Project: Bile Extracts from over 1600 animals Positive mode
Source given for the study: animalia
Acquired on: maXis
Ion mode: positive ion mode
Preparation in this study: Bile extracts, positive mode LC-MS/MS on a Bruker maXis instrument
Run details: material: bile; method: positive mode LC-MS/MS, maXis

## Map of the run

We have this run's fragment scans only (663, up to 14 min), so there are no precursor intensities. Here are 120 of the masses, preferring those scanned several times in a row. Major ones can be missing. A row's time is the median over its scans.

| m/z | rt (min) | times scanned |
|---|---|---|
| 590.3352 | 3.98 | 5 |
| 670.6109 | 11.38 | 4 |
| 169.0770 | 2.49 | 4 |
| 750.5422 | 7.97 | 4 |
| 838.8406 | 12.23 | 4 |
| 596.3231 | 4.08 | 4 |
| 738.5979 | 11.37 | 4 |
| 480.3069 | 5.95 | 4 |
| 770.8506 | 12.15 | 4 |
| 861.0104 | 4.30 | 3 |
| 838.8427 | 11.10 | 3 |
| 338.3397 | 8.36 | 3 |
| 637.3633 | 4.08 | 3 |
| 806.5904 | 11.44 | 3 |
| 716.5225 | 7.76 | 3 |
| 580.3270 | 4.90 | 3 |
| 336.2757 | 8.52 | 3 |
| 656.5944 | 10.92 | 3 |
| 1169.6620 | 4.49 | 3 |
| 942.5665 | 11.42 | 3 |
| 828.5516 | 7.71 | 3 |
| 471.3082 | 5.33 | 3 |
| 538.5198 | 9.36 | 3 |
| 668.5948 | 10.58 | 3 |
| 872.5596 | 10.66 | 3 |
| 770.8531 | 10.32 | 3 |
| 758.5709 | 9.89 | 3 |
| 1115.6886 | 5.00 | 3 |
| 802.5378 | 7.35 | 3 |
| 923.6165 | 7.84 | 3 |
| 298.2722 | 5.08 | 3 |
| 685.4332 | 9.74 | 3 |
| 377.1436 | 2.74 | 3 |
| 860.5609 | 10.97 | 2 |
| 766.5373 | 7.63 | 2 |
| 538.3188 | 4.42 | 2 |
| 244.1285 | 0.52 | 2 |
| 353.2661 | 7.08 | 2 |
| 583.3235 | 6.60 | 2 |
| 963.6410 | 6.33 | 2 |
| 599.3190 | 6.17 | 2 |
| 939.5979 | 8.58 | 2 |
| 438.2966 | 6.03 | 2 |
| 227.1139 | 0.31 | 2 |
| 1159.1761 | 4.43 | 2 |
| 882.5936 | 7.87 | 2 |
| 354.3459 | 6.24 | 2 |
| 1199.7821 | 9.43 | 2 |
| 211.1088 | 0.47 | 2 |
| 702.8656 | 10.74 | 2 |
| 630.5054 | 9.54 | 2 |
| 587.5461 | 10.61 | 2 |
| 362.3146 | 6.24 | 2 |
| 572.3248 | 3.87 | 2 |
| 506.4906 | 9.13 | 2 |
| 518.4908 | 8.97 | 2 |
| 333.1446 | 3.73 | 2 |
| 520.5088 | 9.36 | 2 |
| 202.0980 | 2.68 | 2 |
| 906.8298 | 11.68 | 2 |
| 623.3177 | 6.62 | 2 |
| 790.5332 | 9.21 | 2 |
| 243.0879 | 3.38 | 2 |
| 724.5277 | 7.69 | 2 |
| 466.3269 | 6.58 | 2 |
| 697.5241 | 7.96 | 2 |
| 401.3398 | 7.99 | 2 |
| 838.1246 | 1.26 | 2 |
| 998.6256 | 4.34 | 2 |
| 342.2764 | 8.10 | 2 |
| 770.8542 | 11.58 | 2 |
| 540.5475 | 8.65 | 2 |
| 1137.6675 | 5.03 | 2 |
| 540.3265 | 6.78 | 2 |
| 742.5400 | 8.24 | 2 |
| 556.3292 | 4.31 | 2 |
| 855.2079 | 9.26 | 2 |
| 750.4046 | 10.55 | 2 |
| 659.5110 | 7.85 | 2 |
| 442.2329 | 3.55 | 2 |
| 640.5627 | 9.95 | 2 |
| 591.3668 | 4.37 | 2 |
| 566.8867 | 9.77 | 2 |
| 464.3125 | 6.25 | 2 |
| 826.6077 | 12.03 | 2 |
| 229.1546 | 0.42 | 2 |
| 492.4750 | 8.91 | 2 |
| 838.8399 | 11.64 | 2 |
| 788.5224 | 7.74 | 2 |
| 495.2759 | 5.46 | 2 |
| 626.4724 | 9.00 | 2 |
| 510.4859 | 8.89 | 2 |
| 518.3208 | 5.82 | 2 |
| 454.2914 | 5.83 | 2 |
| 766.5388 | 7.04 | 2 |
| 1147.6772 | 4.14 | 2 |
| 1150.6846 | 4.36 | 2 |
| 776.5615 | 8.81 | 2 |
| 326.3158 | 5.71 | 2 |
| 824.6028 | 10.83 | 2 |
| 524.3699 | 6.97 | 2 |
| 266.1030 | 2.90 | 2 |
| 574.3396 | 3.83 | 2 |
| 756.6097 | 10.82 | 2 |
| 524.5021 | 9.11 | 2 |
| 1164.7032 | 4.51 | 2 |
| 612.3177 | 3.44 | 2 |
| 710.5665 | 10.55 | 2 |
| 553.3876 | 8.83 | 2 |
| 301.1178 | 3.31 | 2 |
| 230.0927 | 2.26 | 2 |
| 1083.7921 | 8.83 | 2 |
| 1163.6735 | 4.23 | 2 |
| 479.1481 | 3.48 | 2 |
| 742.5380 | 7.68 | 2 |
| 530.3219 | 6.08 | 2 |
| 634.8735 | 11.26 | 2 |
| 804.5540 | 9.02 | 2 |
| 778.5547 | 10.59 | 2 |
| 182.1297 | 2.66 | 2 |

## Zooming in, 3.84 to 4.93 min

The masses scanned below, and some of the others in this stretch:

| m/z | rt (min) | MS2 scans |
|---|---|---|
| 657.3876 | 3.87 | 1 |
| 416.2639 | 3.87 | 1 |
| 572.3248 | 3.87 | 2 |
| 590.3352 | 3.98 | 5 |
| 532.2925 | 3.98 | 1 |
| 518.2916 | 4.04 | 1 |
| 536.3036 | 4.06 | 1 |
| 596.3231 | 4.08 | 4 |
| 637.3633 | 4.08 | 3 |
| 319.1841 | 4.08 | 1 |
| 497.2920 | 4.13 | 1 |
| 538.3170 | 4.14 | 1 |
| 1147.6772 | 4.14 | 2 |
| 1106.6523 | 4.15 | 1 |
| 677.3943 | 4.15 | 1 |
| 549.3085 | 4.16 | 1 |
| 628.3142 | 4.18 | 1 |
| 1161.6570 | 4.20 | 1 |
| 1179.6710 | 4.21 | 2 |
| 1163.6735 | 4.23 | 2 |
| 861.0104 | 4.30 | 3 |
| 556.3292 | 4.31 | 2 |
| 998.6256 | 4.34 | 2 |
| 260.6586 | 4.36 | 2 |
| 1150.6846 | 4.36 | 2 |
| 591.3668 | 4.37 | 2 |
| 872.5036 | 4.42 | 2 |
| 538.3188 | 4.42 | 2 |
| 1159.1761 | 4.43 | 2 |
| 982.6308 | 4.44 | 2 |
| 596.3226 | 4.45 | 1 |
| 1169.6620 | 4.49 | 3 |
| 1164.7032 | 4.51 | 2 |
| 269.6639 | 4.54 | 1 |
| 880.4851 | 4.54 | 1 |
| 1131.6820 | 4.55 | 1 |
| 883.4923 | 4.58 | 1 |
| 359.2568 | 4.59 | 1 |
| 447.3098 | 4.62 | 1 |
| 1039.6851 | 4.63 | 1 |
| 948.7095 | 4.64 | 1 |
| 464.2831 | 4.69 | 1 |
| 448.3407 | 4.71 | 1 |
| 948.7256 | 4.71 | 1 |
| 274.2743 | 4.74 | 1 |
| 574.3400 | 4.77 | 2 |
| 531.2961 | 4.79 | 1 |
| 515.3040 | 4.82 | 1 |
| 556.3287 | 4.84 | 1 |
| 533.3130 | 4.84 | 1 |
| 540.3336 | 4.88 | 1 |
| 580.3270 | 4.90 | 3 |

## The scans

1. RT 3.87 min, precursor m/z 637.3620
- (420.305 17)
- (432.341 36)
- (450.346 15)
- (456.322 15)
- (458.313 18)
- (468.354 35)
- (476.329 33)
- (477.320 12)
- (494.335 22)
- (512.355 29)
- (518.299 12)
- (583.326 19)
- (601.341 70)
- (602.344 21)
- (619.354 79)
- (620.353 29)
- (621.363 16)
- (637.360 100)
Losses from the precursor: H2O to 619.354, 2 H2O to 601.341.

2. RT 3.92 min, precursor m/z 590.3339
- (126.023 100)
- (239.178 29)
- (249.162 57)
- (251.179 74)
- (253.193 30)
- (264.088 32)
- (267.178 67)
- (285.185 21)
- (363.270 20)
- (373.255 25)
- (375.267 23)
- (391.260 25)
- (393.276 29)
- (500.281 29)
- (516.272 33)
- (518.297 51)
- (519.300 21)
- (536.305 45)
Ion C29H52NO9S+, likely [M+H]+ of C29H51NO9S; structure open. A better scan would help confirm this. Estimated probability 0.90.
Peak formulas, by exact mass: 536.305 = C29H46NO6S+ | 518.297 = C29H44NO5S+ | 391.260 = C27H35O2+ | 375.267 = C27H35O+ | 285.185 = C19H25O2+ | 267.178 = C16H27OS+ | 251.179 = C19H23+ | 249.162 = C19H21+ | 239.178 = C18H23+ | 126.023 = C2H8NO3S+

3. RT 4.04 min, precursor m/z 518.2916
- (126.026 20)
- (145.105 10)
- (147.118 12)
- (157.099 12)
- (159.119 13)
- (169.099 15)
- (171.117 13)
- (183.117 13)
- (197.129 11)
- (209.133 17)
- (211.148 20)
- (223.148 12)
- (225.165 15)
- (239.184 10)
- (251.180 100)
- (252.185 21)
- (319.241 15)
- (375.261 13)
Small ions: 171.117 C13H15+, 147.118 C11H15+.

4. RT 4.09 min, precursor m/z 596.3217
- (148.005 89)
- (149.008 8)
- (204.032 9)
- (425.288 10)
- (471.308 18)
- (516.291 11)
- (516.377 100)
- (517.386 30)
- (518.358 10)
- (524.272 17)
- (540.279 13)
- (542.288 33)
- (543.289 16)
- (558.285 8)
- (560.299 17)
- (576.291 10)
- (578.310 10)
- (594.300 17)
The ion is C29H51NNaO8S+.

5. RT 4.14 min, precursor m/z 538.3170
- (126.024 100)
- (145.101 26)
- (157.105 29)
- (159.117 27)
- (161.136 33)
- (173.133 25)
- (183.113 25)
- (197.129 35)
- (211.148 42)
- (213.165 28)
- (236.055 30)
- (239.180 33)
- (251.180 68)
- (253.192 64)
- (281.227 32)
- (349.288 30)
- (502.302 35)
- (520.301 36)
Tentative composition C29H48NO6S+. Estimated probability 0.80.
Peak formulas, by exact mass: 502.302 = C29H44NO4S+ | 349.288 = C26H37+ | 281.227 = C21H29+ | 251.180 = C19H23+ | 239.180 = C18H23+ | 213.165 = C16H21+ | 211.148 = C16H19+ | 173.133 = C13H17+ | 161.136 = C9H21S+ | 159.117 = C12H15+ | 157.105 = C9H17S+ | 145.101 = C11H13+

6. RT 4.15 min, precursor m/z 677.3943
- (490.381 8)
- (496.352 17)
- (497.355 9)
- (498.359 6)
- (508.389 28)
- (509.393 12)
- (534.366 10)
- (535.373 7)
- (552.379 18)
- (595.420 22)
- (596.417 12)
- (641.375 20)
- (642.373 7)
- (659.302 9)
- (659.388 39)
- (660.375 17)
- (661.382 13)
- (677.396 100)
Losses from the precursor: NH3 to 660.375, H2O to 659.388, 2 H2O to 641.375.

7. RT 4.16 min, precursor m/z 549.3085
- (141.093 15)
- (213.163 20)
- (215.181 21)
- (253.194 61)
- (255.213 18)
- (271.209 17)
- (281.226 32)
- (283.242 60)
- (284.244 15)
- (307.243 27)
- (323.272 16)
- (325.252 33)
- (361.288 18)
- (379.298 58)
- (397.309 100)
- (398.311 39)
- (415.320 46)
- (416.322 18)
Ion C27H49O9S+, likely [M+H]+ of C27H48O9S; structure open. Much of the strong signal is not assigned to this ion.

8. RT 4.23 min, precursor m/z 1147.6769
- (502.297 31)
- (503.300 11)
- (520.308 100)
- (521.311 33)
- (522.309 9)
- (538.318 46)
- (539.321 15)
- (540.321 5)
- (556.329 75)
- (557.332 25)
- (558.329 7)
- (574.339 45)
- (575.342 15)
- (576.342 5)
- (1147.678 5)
The ion is C58H103N2O16S2+. Much of the strong signal is not assigned to this ion.

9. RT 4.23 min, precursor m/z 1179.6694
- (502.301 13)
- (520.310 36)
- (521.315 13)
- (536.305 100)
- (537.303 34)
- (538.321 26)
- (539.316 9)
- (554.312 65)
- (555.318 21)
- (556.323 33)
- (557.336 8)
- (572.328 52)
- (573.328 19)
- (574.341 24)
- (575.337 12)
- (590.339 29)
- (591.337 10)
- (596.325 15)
Tentative composition C58H103N2O18S2+. Another ion of the same compound would help confirm this. Much of the strong signal is not assigned to this ion.

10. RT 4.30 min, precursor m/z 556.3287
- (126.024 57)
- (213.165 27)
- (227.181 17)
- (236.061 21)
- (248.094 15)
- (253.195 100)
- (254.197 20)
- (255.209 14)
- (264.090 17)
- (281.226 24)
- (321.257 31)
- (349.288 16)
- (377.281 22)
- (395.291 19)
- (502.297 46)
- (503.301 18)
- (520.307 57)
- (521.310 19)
The ion is C29H50NO7S+. Estimated probability 1.00. Likely class: Steroids and steroid derivatives.
Peak formulas, by exact mass: 520.307 = C29H46NO5S+ | 502.297 = C29H44NO4S+ | 349.288 = C26H37+ | 281.226 = C21H29+ | 264.090 = C10H18NO5S+ | 253.195 = C19H25+ | 236.061 = C8H14NO5S+ | 227.181 = C17H23+ | 213.165 = C16H21+ | 126.024 = C2H8NO3S+

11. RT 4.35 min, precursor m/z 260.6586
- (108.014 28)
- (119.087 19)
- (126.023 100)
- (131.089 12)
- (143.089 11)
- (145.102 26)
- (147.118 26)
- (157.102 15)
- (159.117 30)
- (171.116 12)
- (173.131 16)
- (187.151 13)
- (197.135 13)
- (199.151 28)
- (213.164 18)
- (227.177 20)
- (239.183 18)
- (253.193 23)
No annotation.

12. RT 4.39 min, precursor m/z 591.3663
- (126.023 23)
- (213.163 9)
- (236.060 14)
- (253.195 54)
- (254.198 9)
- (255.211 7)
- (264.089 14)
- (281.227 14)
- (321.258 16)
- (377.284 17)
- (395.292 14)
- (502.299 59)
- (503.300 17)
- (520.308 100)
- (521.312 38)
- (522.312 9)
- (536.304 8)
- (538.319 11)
[M+NH4]+ of C29H51NO8S; best candidate, uncertain: CC(CCC(O)C(C)C(=O)NCCS(=O)(=O)O)C1CCC2C3C(O)CC4CC(O)CCC4(C)C3CC(O)C12C. Estimated probability 0.58. Likely class: Steroids and steroid derivatives.
Peak formulas, by exact mass: 538.319 = C29H48NO6S+ | 520.308 = C29H46NO5S+ | 502.299 = C29H44NO4S+ | 281.227 = C21H29+ | 255.211 = C19H27+ | 253.195 = C19H25+ | 236.060 = C8H14NO5S+ | 213.163 = C16H21+ | 126.023 = C2H8NO3S+
Ranked candidates for C29H51NO8S [M+NH4]+: 0.58 CC(CCC(O)C(C)C(=O)NCCS(=O)(=O)O)C1CCC2C3C(O)CC4CC(O)CCC4(C)C3CC(O)C12C | 0.42 something else

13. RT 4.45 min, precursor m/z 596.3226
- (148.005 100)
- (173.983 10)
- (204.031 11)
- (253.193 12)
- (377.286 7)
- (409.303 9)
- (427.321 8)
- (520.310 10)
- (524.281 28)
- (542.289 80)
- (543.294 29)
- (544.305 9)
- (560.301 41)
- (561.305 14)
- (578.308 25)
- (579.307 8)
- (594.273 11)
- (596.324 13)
Comes out with scan 12, and together they fit one molecule, C29H51NO8S, as [M+NH4]+ there and [M+Na]+ here. C29H51NO8S, [M+Na]+, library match (level 2). SMILES C1(O)CC2C(C(O)CC3CC(O)CCC32C)C2CCC(C(C)CCC(O)C(C)C(=O)NCCS(=O)(=O)O)C12C.
Peak formulas, by exact mass: 596.324 = precursor | 578.308 = C29H49NNaO7S+ | 173.983 = C3H5NNaO4S+ | 148.005 = C2H7NNaO3S+

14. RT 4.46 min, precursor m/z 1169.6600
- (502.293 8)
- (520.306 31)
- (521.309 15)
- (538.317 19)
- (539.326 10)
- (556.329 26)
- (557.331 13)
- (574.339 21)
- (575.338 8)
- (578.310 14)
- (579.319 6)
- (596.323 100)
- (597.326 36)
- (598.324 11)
Appears at about the same time as scan 13, and together they fit one molecule, C29H51NO8S, as [M+Na]+ there and [2M+Na]+ here. That would make the ion C58H102N2NaO16S2+.

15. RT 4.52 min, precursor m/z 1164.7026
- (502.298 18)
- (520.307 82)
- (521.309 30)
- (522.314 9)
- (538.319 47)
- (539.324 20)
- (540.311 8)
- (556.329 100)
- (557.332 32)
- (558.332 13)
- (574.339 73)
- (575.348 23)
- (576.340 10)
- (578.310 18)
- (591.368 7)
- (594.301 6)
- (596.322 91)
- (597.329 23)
Elutes with scan 13, and together they fit one molecule, C29H51NO8S, as [M+Na]+ there and [2M+NH4]+ here. So this ion is probably C58H106N3O16S2+.

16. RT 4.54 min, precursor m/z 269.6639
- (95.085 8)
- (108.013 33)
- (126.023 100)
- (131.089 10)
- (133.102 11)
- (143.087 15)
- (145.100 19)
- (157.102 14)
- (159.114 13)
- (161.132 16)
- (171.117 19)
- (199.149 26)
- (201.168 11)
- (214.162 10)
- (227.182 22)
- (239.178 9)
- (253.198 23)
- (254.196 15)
No confident match or formula.

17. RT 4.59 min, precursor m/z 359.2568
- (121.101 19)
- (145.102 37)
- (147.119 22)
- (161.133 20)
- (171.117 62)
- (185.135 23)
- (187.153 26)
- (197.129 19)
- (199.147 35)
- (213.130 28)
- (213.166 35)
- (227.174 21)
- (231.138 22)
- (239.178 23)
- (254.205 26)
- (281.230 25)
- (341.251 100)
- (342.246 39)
The ion is C23H35O3+. Estimated probability 1.00. Likely class: Steroids and steroid derivatives.
Peak formulas, by exact mass: 341.251 = C23H33O2+ | 239.178 = C18H23+ | 231.138 = C15H19O2+ | 213.166 = C16H21+ | 199.147 = C15H19+ | 171.117 = C13H15+ | 161.133 = C12H17+ | 145.102 = C11H13+ | 121.101 = C9H13+

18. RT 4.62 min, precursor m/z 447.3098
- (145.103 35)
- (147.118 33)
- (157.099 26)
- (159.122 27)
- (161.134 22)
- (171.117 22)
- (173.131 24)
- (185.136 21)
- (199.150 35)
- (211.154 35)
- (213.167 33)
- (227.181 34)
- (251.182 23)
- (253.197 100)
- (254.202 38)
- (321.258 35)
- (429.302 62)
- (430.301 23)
Ion C27H43O5+, likely [M+H-2H2O]+ of C27H46O7; structure open. Estimated probability 0.82. Likely class: Steroids and steroid derivatives.
Peak formulas, by exact mass: 429.302 = C27H41O4+ | 321.258 = C24H33+ | 253.197 = C19H25+ | 227.181 = C17H23+ | 199.150 = C15H19+ | 171.117 = C13H15+ | 147.118 = C11H15+

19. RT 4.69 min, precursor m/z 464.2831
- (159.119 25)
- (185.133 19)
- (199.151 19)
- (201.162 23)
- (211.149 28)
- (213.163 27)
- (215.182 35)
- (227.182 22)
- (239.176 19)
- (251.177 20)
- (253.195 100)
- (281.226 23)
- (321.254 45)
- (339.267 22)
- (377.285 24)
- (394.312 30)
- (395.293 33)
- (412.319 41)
Likely Taurodeoxycholic acid, CC(CCC(=O)NCCS(=O)(=O)O)C1CCC2C3CCC4CC(O)CCC4(C)C3CC(O)C12C (C26H45NO6S, [M+H-2H2O]+). Estimated probability 0.75. Likely class: Steroids and steroid derivatives. A better scan would help confirm this.
Peak formulas, by exact mass: 377.285 = C24H41OS+ | 339.267 = C24H35O+ | 281.226 = C21H29+ | 253.195 = C19H25+ | 213.163 = C16H21+ | 211.149 = C16H19+ | 201.162 = C15H21+ | 199.151 = C12H23S+ | 185.133 = C14H17+
Ranked candidates: 0.75 Taurodeoxycholic acid, CC(CCC(=O)NCCS(=O)(=O)O)C1CCC2C3CCC4CC(O)CCC4(C)C3CC(O)C12C as [M+H-2H2O]+ | 0.04 CC(CCC(=O)NCCS(=O)(=O)O)C1CCC2C3CC=C4CC(O)CCC4(C)C3CCC12C as [M+H-H2O]+ | 0.03 CC(CCC(=O)NCCS(=O)(=O)O)C1CCC2C1C(C)CC1C2C(O)CC2CC(O)CCC21C as [M+H-2H2O]+ | 0.18 something else

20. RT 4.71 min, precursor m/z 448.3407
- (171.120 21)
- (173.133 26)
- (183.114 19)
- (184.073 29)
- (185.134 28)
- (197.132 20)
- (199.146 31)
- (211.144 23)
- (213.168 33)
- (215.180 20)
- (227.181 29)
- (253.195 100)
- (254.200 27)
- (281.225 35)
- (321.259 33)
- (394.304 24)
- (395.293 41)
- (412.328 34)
Tentative composition C27H46NO4+. Much of the strong signal is not assigned to this ion.

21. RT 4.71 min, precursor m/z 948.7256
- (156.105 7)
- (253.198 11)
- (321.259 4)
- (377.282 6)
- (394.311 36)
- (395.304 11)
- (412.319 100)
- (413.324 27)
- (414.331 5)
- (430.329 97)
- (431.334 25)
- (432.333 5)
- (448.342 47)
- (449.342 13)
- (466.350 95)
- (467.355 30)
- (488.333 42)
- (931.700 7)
Tentative composition C54H98N3O10+. Another ion of the same compound would help confirm this. Estimated probability 0.62.
Peak formulas, by exact mass: 931.700 = C54H95N2O10+ | 449.342 = C31H45O2+ | 414.331 = C22H44N3O4+ | 321.259 = C24H33+ | 253.198 = C19H25+

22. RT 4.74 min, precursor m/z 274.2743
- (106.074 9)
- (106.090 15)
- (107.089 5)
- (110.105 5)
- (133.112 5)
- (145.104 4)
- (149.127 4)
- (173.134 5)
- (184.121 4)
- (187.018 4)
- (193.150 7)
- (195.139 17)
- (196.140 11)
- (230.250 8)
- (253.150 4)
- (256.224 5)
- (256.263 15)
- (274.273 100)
Tentative composition C16H36NO2+.

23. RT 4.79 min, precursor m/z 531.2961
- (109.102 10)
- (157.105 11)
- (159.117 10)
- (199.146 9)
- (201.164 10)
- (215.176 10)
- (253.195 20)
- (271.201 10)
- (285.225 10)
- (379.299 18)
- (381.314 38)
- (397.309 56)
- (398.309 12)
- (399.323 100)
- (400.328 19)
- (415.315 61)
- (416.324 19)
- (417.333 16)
The ion is C27H47O8S+. A better scan would help confirm this. Much of the strong signal is not assigned to this ion.

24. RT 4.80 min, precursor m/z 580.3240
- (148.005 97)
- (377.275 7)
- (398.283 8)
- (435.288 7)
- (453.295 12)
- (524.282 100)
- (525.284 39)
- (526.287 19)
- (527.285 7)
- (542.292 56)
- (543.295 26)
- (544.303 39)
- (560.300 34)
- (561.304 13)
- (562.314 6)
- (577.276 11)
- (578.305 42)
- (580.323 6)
Tentative composition C29H51NNaO7S+.

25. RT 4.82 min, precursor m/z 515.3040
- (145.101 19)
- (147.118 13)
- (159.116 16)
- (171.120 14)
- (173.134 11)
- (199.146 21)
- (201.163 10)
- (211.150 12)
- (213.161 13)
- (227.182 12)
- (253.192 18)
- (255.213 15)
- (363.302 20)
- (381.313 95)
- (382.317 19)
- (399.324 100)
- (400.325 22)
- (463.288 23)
The ion is C27H47O7S+. Much of the strong signal is not assigned to this ion.

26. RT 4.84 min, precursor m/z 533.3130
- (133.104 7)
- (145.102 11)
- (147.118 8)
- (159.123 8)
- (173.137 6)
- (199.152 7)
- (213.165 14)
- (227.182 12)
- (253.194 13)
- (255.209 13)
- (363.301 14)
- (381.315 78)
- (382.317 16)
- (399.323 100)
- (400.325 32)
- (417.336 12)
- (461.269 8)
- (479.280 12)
The ion is C27H49O8S+. A better scan would help confirm this.

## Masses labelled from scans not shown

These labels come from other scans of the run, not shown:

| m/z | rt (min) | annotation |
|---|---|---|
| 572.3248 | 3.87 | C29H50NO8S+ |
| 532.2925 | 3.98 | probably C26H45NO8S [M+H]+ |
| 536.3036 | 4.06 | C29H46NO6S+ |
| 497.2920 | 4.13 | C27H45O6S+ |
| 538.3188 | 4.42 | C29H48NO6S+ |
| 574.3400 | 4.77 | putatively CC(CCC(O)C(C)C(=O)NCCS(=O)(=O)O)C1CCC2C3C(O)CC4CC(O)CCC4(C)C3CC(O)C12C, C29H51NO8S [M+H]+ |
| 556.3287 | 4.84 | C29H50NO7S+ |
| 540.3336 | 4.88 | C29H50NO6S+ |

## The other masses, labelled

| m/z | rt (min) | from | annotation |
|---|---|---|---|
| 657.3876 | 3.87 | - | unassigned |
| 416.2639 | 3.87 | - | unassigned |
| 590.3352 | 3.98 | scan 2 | probably C29H51NO9S [M+H]+ |
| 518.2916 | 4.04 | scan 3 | unassigned |
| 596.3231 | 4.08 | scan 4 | probably C29H51NNaO8S+ |
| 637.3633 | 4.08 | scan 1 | unassigned |
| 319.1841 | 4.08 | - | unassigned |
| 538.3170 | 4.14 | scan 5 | tentatively C29H48NO6S+ |
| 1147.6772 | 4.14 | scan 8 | probably C58H103N2O16S2+ (the spectrum may be mixed) |
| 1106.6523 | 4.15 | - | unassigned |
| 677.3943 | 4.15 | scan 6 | unassigned |
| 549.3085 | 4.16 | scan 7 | probably C27H48O9S [M+H]+ (the spectrum may be mixed) |
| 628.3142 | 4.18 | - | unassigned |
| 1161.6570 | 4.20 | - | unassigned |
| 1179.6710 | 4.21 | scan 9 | tentatively C58H103N2O18S2+ (the spectrum may be mixed) |
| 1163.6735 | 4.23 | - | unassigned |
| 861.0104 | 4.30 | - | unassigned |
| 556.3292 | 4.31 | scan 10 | C29H50NO7S+ |
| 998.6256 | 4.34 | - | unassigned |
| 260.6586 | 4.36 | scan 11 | unassigned |
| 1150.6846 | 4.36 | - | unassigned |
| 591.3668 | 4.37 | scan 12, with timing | probably [M+NH4]+ of the molecule that gives 596.3226 (C29H51NO8S) |
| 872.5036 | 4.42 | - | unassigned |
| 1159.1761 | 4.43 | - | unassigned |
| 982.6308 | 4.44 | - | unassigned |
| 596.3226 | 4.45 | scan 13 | putatively CC(CCC(O)C(C)C(=O)NCCS(=O)(=O)O)C1CCC2C3C(O)CC4CC(O)CCC4(C)C3CC(O)C12C, C29H51NO8S [M+Na]+ |
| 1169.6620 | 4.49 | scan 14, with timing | probably [2M+Na]+ of the molecule that gives 596.3226 (C29H51NO8S) |
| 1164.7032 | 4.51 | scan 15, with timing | probably [2M+NH4]+ of the molecule that gives 596.3226 (C29H51NO8S) |
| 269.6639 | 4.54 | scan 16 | unassigned |
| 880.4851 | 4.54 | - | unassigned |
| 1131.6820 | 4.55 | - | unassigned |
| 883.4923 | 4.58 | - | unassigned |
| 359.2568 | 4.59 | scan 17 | C23H35O3+ |
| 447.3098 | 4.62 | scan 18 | probably C27H46O7 [M+H-2H2O]+ |
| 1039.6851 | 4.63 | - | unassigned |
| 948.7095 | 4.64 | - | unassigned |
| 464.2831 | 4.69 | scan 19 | likely Taurodeoxycholic acid, C26H45NO6S [M+H-2H2O]+ |
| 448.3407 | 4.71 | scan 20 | tentatively C27H46NO4+ (the spectrum may be mixed) |
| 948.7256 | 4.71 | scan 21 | tentatively C54H98N3O10+ |
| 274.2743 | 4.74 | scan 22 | tentatively C16H36NO2+ |
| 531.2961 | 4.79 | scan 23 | probably C27H47O8S+ (the spectrum may be mixed) |
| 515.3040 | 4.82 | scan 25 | probably C27H47O7S+ (the spectrum may be mixed) |
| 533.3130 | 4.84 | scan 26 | probably C27H49O8S+ |
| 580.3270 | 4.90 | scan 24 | tentatively C29H51NNaO7S+ |

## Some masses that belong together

- At 4.45 min, 4 masses probably come from one molecule, putatively CC(CCC(O)C(C)C(=O)NCCS(=O)(=O)O)C1CCC2C3C(O)CC4CC(O)CCC4(C)C3CC(O)C12C (C29H51NO8S): 596.3226 [M+Na]+, 591.3668 [M+NH4]+, 1169.6620 [2M+Na]+ and 1164.7032 [2M+NH4]+.